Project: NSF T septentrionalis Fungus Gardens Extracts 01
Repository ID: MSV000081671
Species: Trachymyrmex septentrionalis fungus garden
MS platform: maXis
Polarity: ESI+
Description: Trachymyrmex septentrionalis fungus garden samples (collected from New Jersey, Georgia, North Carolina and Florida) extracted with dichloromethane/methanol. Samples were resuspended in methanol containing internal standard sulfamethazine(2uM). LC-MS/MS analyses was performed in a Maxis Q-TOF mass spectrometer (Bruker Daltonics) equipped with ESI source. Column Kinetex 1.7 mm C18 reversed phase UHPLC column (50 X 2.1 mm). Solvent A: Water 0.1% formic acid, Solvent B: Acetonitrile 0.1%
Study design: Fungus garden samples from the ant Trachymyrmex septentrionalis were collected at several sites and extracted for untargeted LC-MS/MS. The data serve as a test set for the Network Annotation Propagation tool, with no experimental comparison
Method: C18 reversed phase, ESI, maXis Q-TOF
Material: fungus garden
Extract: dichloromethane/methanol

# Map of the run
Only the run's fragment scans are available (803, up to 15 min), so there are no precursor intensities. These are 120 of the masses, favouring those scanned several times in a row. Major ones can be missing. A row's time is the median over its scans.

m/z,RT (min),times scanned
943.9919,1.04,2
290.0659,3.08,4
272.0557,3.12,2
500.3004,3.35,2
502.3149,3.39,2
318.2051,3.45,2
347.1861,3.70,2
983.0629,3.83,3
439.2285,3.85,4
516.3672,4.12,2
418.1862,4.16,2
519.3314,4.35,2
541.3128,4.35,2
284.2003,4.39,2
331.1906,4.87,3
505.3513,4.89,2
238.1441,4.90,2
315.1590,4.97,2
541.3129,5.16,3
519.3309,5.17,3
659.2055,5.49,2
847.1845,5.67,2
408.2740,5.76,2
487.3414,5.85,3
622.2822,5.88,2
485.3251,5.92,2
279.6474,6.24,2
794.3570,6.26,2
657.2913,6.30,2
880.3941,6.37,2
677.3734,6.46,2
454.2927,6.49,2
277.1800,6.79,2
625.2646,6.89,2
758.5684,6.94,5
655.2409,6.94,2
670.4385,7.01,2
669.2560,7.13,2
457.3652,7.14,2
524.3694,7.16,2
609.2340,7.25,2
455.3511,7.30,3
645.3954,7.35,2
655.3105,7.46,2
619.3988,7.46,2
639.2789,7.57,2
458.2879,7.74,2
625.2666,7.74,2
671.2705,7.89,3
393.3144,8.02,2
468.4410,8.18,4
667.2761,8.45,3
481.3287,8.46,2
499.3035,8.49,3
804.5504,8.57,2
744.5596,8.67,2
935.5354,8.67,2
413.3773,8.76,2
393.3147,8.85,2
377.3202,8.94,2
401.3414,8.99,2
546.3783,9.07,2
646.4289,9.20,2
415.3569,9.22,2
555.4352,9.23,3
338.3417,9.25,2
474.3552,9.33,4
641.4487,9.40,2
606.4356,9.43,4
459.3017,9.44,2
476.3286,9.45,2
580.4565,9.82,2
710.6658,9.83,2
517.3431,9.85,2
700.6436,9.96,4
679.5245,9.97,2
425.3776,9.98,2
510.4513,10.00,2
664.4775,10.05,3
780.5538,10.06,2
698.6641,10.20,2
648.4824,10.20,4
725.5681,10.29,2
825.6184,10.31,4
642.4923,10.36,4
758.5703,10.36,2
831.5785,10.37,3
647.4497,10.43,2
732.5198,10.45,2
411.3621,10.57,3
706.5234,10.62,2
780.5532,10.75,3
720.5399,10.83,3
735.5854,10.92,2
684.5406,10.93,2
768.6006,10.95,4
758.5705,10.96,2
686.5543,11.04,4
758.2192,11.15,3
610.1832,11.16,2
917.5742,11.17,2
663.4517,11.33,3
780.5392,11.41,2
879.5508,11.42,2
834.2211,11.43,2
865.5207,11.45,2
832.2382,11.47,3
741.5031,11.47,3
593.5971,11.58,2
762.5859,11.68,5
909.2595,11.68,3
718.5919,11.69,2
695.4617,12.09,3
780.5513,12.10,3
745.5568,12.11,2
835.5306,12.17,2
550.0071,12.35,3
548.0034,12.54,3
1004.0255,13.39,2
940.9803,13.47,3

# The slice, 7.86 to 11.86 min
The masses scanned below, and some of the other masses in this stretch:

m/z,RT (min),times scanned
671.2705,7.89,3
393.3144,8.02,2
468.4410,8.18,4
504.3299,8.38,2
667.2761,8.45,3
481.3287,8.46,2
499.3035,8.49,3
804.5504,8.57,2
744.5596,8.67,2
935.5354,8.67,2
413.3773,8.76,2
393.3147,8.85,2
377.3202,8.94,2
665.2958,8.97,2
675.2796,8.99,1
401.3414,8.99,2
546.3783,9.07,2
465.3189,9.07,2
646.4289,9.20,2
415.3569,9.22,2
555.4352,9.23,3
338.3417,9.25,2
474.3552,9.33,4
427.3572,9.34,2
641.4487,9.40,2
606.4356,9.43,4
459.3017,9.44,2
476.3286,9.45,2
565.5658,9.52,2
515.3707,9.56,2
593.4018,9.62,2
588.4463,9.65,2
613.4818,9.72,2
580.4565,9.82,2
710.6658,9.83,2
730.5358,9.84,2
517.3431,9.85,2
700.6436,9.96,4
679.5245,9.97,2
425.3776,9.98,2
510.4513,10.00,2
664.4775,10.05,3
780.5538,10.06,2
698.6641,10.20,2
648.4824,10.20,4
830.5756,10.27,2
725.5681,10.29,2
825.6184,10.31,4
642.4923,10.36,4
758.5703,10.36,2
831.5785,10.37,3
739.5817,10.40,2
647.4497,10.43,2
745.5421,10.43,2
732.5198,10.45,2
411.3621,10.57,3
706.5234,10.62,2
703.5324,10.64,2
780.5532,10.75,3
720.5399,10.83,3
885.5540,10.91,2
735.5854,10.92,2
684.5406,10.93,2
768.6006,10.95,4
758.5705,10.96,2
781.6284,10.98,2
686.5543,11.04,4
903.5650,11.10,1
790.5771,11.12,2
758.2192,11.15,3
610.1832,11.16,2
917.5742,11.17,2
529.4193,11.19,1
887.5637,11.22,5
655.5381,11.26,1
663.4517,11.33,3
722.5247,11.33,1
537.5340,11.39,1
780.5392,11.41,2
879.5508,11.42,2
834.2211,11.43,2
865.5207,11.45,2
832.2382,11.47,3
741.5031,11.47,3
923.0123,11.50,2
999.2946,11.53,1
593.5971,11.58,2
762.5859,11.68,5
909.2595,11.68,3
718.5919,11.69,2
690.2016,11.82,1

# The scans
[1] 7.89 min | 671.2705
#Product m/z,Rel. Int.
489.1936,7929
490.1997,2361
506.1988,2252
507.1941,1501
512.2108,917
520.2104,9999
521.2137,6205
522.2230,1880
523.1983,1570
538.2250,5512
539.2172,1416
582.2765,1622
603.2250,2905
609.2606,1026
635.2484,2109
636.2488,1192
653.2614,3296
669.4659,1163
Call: Tentative composition C36H39N4O9+.
Assigned peaks:
m/z 507.1941 C34H25N3O2+•
m/z 520.2104 C33H30NO5+
m/z 521.2137 C28H31N3O7+•
m/z 522.2230 C28H32N3O7+
m/z 539.2172 C32H31N2O6+
m/z 603.2250 C35H31N4O6+
m/z 635.2484 C36H35N4O7+
m/z 653.2614 C36H37N4O8+

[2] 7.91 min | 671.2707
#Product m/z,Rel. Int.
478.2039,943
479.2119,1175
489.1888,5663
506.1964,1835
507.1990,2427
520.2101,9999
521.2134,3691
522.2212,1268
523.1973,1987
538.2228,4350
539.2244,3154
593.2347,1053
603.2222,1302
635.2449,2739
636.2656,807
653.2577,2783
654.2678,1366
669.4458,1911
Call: Tentative composition C36H39N4O9+.
Assigned peaks:
m/z 506.1964 C32H28NO5+
m/z 520.2101 C33H30NO5+
m/z 522.2212 C28H32N3O7+
m/z 538.2228 C33H32NO6+
m/z 593.2347 C31H35N3O9+•
m/z 603.2222 C35H31N4O6+
m/z 653.2577 C36H37N4O8+
m/z 654.2678 C36H38N4O8+•

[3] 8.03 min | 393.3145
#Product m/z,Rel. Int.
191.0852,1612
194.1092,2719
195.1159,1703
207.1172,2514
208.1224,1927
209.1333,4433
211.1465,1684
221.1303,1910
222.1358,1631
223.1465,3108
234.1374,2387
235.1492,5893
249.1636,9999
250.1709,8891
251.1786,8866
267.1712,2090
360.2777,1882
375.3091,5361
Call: Tentative composition C28H41O+.
Assigned peaks:
m/z 191.0852 C15H11+
m/z 194.1092 C15H14+•
m/z 195.1159 C15H15+
m/z 207.1172 C16H15+
m/z 209.1333 C16H17+
m/z 249.1636 C19H21+
m/z 250.1709 C19H22+•
m/z 251.1786 C19H23+

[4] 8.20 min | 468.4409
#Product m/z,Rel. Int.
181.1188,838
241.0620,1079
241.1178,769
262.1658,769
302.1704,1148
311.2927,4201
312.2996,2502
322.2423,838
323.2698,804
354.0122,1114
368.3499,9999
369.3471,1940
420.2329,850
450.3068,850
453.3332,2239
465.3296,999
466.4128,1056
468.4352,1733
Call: Ion formula C29H58NO3+; adduct and structure open.

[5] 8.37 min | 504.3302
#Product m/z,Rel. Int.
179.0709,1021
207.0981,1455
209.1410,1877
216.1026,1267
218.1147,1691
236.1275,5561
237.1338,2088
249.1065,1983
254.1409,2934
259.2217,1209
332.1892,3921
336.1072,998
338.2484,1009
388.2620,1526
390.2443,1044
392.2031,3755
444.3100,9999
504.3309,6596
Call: Likely formula C27H47NO6 ([M+Na]+, ion C27H47NNaO6+). This scan alone may not settle the call.
Assigned peaks:
m/z 179.0709 C10H11O3+
m/z 207.0981 C10H16NaO3+
m/z 209.1410 C12H19NO2+•
m/z 216.1026 C13H14NO2+
m/z 218.1147 C11H17NNaO2+
m/z 236.1275 C13H18NO3+
m/z 392.2031 C19H31NNaO6+
m/z 504.3309 precursor

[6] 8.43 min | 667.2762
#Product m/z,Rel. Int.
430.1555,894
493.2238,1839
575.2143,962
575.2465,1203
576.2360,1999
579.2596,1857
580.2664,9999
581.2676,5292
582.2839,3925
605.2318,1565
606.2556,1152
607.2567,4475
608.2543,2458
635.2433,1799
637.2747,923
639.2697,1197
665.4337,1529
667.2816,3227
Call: Ion formula C37H39N4O8+; adduct and structure open. This scan alone may not settle the call.

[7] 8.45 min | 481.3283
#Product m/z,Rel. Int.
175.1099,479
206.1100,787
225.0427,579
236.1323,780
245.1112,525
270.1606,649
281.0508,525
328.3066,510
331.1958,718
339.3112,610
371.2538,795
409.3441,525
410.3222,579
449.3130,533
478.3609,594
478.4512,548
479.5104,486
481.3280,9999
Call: Tentative composition C29H46NaO4+. Another ion of the same compound would help confirm this.

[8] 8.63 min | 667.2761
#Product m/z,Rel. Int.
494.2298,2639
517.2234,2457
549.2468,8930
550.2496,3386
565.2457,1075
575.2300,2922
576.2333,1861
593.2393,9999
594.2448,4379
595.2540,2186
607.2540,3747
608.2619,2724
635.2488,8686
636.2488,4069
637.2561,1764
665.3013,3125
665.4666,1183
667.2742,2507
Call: Likely formula C37H38N4O8 ([M+H]+, ion C37H39N4O8+). Class: Tetrapyrroles and derivatives.
Assigned peaks:
m/z 565.2457 C33H33N4O5+
m/z 575.2300 C34H31N4O5+
m/z 576.2333 C31H34N3O8+
m/z 593.2393 C34H33N4O6+
m/z 595.2540 C34H35N4O6+
m/z 607.2540 C35H35N4O6+
m/z 635.2488 C36H35N4O7+
m/z 667.2742 precursor

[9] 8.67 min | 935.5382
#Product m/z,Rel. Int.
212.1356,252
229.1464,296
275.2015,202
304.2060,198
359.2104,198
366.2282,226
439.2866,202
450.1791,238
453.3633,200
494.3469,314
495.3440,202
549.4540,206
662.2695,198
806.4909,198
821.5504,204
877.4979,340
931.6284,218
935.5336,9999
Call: Tentative composition C48H80NaO16+. Another ion of the same compound would help confirm this.
Assigned peaks:
m/z 275.2015 C18H27O2+
m/z 935.5336 precursor

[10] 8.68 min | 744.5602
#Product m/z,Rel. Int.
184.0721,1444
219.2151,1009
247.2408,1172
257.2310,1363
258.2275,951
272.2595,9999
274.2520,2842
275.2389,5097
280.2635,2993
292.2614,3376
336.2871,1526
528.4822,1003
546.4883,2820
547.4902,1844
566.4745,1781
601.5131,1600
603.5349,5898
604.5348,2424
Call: Tentative composition C41H78NO10+. This scan alone may not settle the call.

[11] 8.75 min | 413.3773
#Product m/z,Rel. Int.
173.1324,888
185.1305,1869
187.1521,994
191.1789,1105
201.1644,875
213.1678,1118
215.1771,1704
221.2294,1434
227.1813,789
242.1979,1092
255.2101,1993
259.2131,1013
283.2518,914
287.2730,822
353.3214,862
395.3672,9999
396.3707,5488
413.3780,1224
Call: Ion formula C29H49O+; adduct and structure open.

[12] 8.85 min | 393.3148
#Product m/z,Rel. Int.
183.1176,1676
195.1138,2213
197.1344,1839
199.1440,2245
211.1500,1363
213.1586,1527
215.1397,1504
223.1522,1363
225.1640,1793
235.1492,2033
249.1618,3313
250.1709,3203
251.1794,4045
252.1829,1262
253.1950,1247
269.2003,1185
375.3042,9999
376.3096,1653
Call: Tentative composition C28H41O+.
Assigned peaks:
m/z 183.1176 C14H15+
m/z 225.1640 C17H21+
m/z 250.1709 C19H22+•
m/z 251.1794 C19H23+
m/z 253.1950 C19H25+
m/z 375.3042 C28H39+
Possible structures (probability):
Citreoanthrasteroide B, Cc1c2c(cc3c1CC(O)CC3)C1CCC(C(C)C=CC(C)C(C)C)C1(C)C=C2 as [M+H]+ 0.19
ergosta-7,9(11),22-trien-3beta,5beta,6beta-triol, CC(C)C(C)C=CC(C)C1CCC2C3=CC(O)C4(O)CC(O)CCC4(C)C3=CCC21C as [M+H-2H2O]+ 0.06
something else 0.75

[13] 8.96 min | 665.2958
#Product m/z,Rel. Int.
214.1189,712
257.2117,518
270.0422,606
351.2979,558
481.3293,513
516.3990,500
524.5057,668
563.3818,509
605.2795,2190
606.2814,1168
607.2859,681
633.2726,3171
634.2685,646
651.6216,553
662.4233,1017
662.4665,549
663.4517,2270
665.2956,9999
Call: Tentative composition C38H41N4O7+.

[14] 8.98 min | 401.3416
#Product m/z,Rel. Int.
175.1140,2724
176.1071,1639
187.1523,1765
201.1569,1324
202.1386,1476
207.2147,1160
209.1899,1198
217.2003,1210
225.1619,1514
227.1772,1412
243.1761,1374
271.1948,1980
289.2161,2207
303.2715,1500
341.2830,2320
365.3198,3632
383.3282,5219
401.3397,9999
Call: Likely formula C27H44O2 ([M+H]+, ion C27H45O2+).

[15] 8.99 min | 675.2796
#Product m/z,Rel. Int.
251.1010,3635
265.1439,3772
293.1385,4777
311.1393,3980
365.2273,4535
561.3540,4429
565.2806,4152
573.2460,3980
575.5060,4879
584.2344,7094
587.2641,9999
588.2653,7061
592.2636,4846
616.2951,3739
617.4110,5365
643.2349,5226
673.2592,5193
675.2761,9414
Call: Likely formula C37H40N4O7 ([M+Na]+, ion C37H40N4NaO7+). Class: Tetrapyrroles and derivatives. Another ion of the same compound would help confirm this.
Assigned peaks:
m/z 251.1010 C10H16N2NaO4+
m/z 573.2460 C33H34N4NaO4+
m/z 584.2344 C31H35N3NaO7+
m/z 592.2636 C35H39NNaO6+
m/z 675.2761 precursor

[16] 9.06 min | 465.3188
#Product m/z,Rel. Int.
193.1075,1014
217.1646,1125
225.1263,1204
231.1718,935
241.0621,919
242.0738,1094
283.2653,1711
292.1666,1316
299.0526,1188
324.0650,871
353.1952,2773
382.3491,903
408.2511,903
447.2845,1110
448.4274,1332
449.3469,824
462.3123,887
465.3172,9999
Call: Tentative composition C25H46NaO6+. This scan alone may not settle the call.

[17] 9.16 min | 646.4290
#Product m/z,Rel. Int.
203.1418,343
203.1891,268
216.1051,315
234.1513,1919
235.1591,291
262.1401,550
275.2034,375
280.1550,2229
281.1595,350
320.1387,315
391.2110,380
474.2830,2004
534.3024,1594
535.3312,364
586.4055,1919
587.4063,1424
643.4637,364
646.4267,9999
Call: Likely formula C35H61NO8 ([M+Na]+, ion C35H61NNaO8+). This scan alone may not settle the call.
Assigned peaks:
m/z 262.1401 C13H21NNaO3+
m/z 280.1550 C15H22NO4+
m/z 391.2110 C22H31O6+
m/z 474.2830 C25H41NNaO6+
m/z 534.3024 C27H45NNaO8+
m/z 586.4055 C33H57NNaO6+
m/z 646.4267 precursor

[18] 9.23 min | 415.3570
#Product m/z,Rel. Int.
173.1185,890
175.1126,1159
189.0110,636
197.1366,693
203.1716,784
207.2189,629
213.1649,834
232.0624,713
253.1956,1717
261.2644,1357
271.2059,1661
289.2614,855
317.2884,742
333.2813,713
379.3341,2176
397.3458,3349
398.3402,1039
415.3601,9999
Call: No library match. Tentative formulas, best first: C28H47O2+ 0.55. Under C28H47O2+: assigned ions: 397.3458 C28H45O+, 379.3341 C28H43+, 271.2059 C19H27O+. Neutral losses: H2O to 397.3458.

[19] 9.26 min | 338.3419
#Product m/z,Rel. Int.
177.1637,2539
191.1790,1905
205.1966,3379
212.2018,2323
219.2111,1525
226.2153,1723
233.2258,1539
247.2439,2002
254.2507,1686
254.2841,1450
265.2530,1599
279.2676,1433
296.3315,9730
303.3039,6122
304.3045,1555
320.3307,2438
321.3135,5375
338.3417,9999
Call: Tentatively the lipid FA 22:1 amide (C22H43NO, [M+H]+).
Assigned peaks:
m/z 177.1637 C13H21+
m/z 226.2153 C14H28NO+
m/z 254.2841 C17H36N+
m/z 265.2530 C18H33O+
m/z 279.2676 C19H35O+
m/z 296.3315 C20H42N+
m/z 303.3039 C22H39+
m/z 320.3307 C22H42N+
m/z 321.3135 C22H41O+
m/z 338.3417 precursor

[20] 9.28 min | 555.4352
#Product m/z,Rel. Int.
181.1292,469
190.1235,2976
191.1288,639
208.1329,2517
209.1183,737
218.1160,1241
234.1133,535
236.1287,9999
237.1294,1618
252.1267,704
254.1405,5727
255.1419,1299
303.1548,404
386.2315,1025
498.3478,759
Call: Tentative composition C31H59N2O6+. Another ion of the same compound would help confirm this.
Assigned peaks:
m/z 208.1329 C12H18NO2+
m/z 234.1133 C13H16NO3+
m/z 236.1287 C13H18NO3+
m/z 254.1405 C16H18N2O+•
m/z 303.1548 C13H23N2O6+

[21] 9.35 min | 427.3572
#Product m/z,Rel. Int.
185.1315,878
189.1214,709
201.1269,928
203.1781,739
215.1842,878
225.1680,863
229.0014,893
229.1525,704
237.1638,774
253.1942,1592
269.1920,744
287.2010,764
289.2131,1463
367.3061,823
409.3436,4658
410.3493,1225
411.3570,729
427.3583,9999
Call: Tentative composition C29H47O2+.

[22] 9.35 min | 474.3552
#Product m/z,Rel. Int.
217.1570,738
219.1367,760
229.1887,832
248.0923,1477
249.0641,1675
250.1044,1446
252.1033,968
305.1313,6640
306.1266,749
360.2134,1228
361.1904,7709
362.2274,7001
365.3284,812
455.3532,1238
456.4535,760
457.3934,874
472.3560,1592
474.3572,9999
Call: Tentative composition C29H48NO4+. This scan alone may not settle the call. Much of the strong signal is not assigned to this ion.

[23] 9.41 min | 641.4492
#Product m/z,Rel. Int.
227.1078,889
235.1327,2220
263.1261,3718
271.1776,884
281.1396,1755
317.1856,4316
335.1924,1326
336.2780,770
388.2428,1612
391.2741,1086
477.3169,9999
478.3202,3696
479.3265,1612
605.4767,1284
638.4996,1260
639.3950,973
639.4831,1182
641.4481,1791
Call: Tentative composition C36H62N2NaO6+. Another ion of the same compound would help confirm this.
Assigned peaks:
m/z 235.1327 C14H19O3+
m/z 263.1261 C13H20NaO4+
m/z 271.1776 C15H24N2NaO+
m/z 317.1856 C18H25N2O3+
m/z 335.1924 C16H28N2NaO4+
m/z 477.3169 C26H46NaO6+
m/z 641.4481 precursor

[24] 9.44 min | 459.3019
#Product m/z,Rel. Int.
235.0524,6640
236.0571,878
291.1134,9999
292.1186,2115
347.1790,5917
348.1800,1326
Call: Tentative composition C28H44O3P+. This scan alone may not settle the call.
Assigned peaks:
m/z 235.0524 C12H12O3P+
m/z 291.1134 C16H20O3P+

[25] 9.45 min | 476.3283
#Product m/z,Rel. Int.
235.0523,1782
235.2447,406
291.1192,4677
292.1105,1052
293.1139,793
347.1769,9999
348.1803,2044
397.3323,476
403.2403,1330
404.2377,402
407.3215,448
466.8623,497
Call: Tentatively bis(2,4-ditert-butylphenyl) hydrogen phosphite, CC(C)(C)c1ccc(OP(O)Oc2ccc(C(C)(C)C)cc2C(C)(C)C)c(C(C)(C)C)c1 (C28H43O3P, [M+NH4]+). Class: Benzene and substituted derivatives.
Assigned peaks:
m/z 235.0523 C12H12O3P+
m/z 292.1105 C15H19NO3P+
m/z 347.1769 C20H28O3P+
m/z 403.2403 C24H36O3P+
Possible structures for C28H43O3P [M+NH4]+ (probability):
bis(2,4-ditert-butylphenyl) hydrogen phosphite, CC(C)(C)c1ccc(OP(O)Oc2ccc(C(C)(C)C)cc2C(C)(C)C)c(C(C)(C)C)c1 0.54
something else 0.46

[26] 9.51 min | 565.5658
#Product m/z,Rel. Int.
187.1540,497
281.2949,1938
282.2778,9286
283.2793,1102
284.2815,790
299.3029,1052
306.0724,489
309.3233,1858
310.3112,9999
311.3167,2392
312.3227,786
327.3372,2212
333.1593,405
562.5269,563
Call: Likely N-[2-(hexadecanoylamino)ethyl]octadecanamide, CCCCCCCCCCCCCCCCCC(=O)NCCNC(=O)CCCCCCCCCCCCCCC or a close isomer (C36H72N2O2, [M+H]+).
Assigned peaks:
m/z 281.2949 C18H37N2+
m/z 282.2778 C18H36NO+
m/z 310.3112 C20H40NO+
m/z 327.3372 C20H43N2O+

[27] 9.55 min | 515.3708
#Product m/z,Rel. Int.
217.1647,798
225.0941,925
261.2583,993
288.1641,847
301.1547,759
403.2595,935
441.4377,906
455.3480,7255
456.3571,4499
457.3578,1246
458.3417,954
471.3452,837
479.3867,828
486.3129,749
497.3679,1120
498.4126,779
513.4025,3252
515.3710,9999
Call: Tentative composition C30H52NaO5+. This scan alone may not settle the call.

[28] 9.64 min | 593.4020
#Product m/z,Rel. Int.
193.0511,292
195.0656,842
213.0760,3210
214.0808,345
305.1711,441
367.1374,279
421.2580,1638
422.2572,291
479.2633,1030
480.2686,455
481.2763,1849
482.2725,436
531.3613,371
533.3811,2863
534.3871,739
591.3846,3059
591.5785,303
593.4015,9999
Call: Tentatively tris(2-ethylhexyl) 2-acetyloxypropane-1,2,3-tricarboxylate, CCCCC(CC)COC(=O)CC(CC(=O)OCC(CC)CCCC)(OC(C)=O)C(=O)OCC(CC)CCCC (C32H58O8, [M+Na]+). Class: Carboxylic acids and derivatives.
Assigned peaks:
m/z 195.0656 C10H11O4+
m/z 213.0760 C10H13O5+
m/z 305.1711 C16H26NaO4+
m/z 367.1374 C16H24NaO8+
m/z 479.2633 C24H40NaO8+
m/z 481.2763 C24H42NaO8+
m/z 533.3811 C30H54NaO6+
m/z 593.4015 precursor
Possible structures for C32H58O8 [M+Na]+ (probability):
tris(2-ethylhexyl) 2-acetyloxypropane-1,2,3-tricarboxylate, CCCCC(CC)COC(=O)CC(CC(=O)OCC(CC)CCCC)(OC(C)=O)C(=O)OCC(CC)CCCC 0.56
CC(=O)OC(CC(=O)OCCCCCC(C)C)(CC(=O)OCCCCCC(C)C)C(=O)OCCCCCC(C)C 0.06
something else 0.38

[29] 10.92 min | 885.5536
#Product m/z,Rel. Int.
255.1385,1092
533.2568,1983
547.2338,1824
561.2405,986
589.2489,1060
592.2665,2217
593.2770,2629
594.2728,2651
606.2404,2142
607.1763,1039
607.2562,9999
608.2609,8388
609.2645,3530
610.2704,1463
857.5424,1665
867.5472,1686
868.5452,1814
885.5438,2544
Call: Likely formula C55H72N4O6 ([M+H]+, ion C55H73N4O6+). Class: Tetrapyrroles and derivatives.
Assigned peaks:
m/z 255.1385 C17H19O2+
m/z 547.2338 C33H31N4O4+
m/z 561.2405 C35H33N2O5+
m/z 592.2665 C37H38NO6+
m/z 593.2770 C35H37N4O5+
m/z 594.2728 C36H38N2O6+•
m/z 607.2562 C35H35N4O6+
m/z 608.2609 C35H36N4O6+•
m/z 868.5452 C55H72N4O5+•
m/z 885.5438 precursor
Possible structures for C55H72N4O6 [M+H]+ (probability):
Pheophytin-b, C=Cc1c(C)c2cc3nc(c4c5[nH]c(cc6nc(cc1[nH]2)C(C=O)=C6CC)c(C)c5C(=O)C4C(=O)OC)C(CCC(=O)OCC=C(C)CCCC(C)CCCC(C)CCCC(C)C)C3C 0.20
C=CC1=C(C)c2cc3[nH]c(c4c5nc(cc6[nH]c(cc1n2)c(C=O)c6CC)C(C)=C5C(=O)C4C(=O)OC)C(CCC(=O)OCC=C(C)CCCC(C)CCCC(C)CCCC(C)C)C3C 0.06
something else 0.74

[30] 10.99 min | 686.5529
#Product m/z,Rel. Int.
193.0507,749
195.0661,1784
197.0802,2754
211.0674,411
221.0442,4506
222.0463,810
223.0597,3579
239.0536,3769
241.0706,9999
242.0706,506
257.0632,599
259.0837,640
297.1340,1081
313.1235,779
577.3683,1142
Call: Tentative composition C39H76NO8+. This scan alone may not settle the call.
Assigned peaks:
m/z 197.0802 C10H13O4+
m/z 221.0442 C11H9O5+
m/z 223.0597 C11H11O5+
m/z 239.0536 C11H11O6+
m/z 241.0706 C11H13O6+
m/z 297.1340 C15H21O6+

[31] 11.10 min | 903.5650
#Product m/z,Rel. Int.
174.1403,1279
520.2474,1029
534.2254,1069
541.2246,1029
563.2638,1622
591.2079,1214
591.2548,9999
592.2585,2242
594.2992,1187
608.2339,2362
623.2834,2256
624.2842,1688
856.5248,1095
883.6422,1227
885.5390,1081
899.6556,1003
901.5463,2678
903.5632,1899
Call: Tentative composition C55H75N4O7+. This scan alone may not settle the call.

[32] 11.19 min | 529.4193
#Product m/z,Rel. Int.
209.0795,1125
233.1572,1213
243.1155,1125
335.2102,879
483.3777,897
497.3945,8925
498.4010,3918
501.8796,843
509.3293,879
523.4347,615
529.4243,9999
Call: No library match. No confident formula. Neutral losses: CH4O to 497.3945, C2H6O to 483.3777.

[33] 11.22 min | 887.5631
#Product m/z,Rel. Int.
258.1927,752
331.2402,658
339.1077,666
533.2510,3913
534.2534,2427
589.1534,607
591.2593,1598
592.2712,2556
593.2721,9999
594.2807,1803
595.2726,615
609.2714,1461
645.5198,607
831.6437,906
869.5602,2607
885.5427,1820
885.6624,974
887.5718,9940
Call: Likely formula C55H74N4O6 ([M+H]+, ion C55H75N4O6+). Class: Tetrapyrroles and derivatives.
Assigned peaks:
m/z 331.2402 C25H31+
m/z 339.1077 C17H15N4O4+
m/z 533.2510 C30H35N3O6+•
m/z 534.2534 C34H34N2O4+•
m/z 591.2593 C35H35N4O5+
m/z 592.2712 C37H38NO6+
m/z 594.2807 C35H38N4O5+•
m/z 609.2714 C35H37N4O6+
m/z 869.5602 C55H73N4O5+
m/z 887.5718 precursor

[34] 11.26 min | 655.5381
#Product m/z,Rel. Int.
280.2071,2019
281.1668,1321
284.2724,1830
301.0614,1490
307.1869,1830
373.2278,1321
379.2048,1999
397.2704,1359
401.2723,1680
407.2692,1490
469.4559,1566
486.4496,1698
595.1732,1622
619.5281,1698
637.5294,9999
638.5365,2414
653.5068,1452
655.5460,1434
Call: Tentative composition C41H71N2O4+. This scan alone may not settle the call.

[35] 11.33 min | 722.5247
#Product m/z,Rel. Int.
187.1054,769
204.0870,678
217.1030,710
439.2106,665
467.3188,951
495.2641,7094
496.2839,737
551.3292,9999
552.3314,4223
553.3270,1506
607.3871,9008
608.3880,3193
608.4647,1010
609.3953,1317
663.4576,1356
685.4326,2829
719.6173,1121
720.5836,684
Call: Tentative composition C45H73NO4P+. Another ion of the same compound would help confirm this.
Assigned peaks:
m/z 495.2641 C30H40O4P+
m/z 551.3292 C34H48O4P+
m/z 609.3953 C37H56NO4P+•

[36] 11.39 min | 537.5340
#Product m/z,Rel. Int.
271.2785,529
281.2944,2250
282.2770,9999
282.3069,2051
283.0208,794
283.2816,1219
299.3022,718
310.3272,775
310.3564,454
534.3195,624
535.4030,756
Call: Ion formula C34H69N2O2+; adduct and structure open. This scan alone may not settle the call.

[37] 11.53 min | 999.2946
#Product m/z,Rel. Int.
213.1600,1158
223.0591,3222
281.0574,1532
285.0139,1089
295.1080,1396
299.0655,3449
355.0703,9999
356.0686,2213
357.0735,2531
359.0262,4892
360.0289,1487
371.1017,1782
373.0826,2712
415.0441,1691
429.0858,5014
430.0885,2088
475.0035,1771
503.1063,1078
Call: Reads as siloxane background ion.

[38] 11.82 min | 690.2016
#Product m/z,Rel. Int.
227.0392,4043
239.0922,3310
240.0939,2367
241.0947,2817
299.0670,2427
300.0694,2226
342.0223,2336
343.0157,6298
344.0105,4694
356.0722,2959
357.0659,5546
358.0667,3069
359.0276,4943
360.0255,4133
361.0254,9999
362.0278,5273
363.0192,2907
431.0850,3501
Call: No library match. Tentative formulas, best first: C32H36NO16+ 0.74. Under C32H36NO16+: fragment formulas: 363.0192 C12H11O13+, 361.0254 C9H13O15+, 357.0659 C11H17O13+, 344.0105 C8H10NO14+, 343.0157 C9H11O14+, 239.0922 C12H15O5+, 227.0392 C6H11O9+.

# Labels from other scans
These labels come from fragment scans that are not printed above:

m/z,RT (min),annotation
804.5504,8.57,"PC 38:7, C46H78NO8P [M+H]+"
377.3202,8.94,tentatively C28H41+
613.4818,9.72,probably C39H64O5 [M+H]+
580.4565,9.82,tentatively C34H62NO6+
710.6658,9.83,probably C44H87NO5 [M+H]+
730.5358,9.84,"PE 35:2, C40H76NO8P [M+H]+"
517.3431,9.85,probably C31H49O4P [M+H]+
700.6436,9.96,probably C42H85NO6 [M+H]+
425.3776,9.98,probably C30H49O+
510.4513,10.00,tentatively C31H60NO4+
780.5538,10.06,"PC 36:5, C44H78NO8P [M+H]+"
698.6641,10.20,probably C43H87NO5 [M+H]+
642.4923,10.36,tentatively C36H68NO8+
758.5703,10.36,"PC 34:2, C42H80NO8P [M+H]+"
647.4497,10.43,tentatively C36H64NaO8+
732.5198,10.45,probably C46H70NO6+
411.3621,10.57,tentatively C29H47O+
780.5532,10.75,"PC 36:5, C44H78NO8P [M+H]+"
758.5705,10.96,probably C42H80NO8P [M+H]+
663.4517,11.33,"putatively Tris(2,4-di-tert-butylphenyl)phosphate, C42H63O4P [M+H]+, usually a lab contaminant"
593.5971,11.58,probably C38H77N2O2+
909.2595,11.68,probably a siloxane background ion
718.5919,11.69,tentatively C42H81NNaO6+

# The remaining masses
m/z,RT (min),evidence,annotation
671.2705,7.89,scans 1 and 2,tentatively C36H39N4O9+
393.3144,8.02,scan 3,tentatively C28H41O+
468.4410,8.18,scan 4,probably C29H58NO3+
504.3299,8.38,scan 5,probably C27H47NO6 [M+Na]+
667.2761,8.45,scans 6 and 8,probably C37H38N4O8 [M+H]+
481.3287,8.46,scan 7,tentatively C29H46NaO4+
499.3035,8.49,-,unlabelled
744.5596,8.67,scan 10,tentatively C41H78NO10+
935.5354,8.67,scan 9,tentatively C48H80NaO16+
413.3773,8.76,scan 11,probably C29H49O+
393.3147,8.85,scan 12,tentatively C28H41O+
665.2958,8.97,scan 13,tentatively C38H41N4O7+
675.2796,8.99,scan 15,probably C37H40N4O7 [M+Na]+
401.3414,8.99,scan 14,probably C27H44O2 [M+H]+
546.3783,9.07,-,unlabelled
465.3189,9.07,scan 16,tentatively C25H46NaO6+
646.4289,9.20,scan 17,probably C35H61NO8 [M+Na]+
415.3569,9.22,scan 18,unlabelled
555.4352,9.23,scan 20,tentatively C31H59N2O6+
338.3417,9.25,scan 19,"tentatively FA 22:1 amide, C22H43NO [M+H]+, usually a lab contaminant"
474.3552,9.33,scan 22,tentatively C29H48NO4+ (the spectrum may be mixed)
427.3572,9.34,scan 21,tentatively C29H47O2+
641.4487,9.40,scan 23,tentatively C36H62N2NaO6+
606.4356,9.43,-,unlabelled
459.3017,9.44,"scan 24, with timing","probably [M+H]+ of the molecule that gives 476.3286 (C28H43O3P), usually a lab contaminant"
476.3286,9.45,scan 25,"tentatively bis(2,4-ditert-butylphenyl) hydrogen phosphite, C28H43O3P [M+NH4]+, usually a lab contaminant"
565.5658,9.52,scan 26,"likely N-[2-(hexadecanoylamino)ethyl]octadecanamide or an isomer, C36H72N2O2 [M+H]+, usually a lab contaminant"
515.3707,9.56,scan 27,tentatively C30H52NaO5+
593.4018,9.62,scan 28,"tentatively tris(2-ethylhexyl) 2-acetyloxypropane-1,2,3-tricarboxylate, C32H58O8 [M+Na]+, usually a lab contaminant"
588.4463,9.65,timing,"probably [M+NH4]+ of the molecule that gives 593.4018 (C32H58O8), usually a lab contaminant"
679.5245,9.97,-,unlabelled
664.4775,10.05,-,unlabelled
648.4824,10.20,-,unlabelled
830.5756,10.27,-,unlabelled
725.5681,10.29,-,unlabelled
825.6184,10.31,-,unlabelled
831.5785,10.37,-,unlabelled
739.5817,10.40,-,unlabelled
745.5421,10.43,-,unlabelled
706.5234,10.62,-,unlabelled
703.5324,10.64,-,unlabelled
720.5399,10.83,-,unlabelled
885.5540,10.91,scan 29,probably C55H72N4O6 [M+H]+
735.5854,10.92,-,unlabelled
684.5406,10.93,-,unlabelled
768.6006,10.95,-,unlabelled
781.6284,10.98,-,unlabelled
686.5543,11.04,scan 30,tentatively C39H76NO8+
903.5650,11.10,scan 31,tentatively C55H75N4O7+
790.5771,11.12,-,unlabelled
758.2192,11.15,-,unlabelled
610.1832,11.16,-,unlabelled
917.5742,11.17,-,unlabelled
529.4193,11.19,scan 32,unlabelled
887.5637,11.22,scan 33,probably C55H74N4O6 [M+H]+
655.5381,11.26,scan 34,tentatively C41H71N2O4+
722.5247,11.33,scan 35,tentatively C45H73NO4P+
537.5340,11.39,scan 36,probably C34H69N2O2+
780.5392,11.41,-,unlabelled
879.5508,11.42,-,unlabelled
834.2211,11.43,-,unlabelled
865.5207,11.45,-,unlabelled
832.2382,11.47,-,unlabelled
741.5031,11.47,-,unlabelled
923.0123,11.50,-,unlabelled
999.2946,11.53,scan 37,probably a siloxane background ion
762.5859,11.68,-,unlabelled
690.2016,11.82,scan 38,unlabelled

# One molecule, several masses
- At 9.45 min, 2 masses probably come from one molecule, tentatively bis(2,4-ditert-butylphenyl) hydrogen phosphite (C28H43O3P), usually a lab contaminant: 476.3286 [M+NH4]+ and 459.3017 [M+H]+.
- At 9.62 min, 2 masses probably come from one molecule, tentatively tris(2-ethylhexyl) 2-acetyloxypropane-1,2,3-tricarboxylate (C32H58O8), usually a lab contaminant: 593.4018 [M+Na]+ and 588.4463 [M+NH4]+.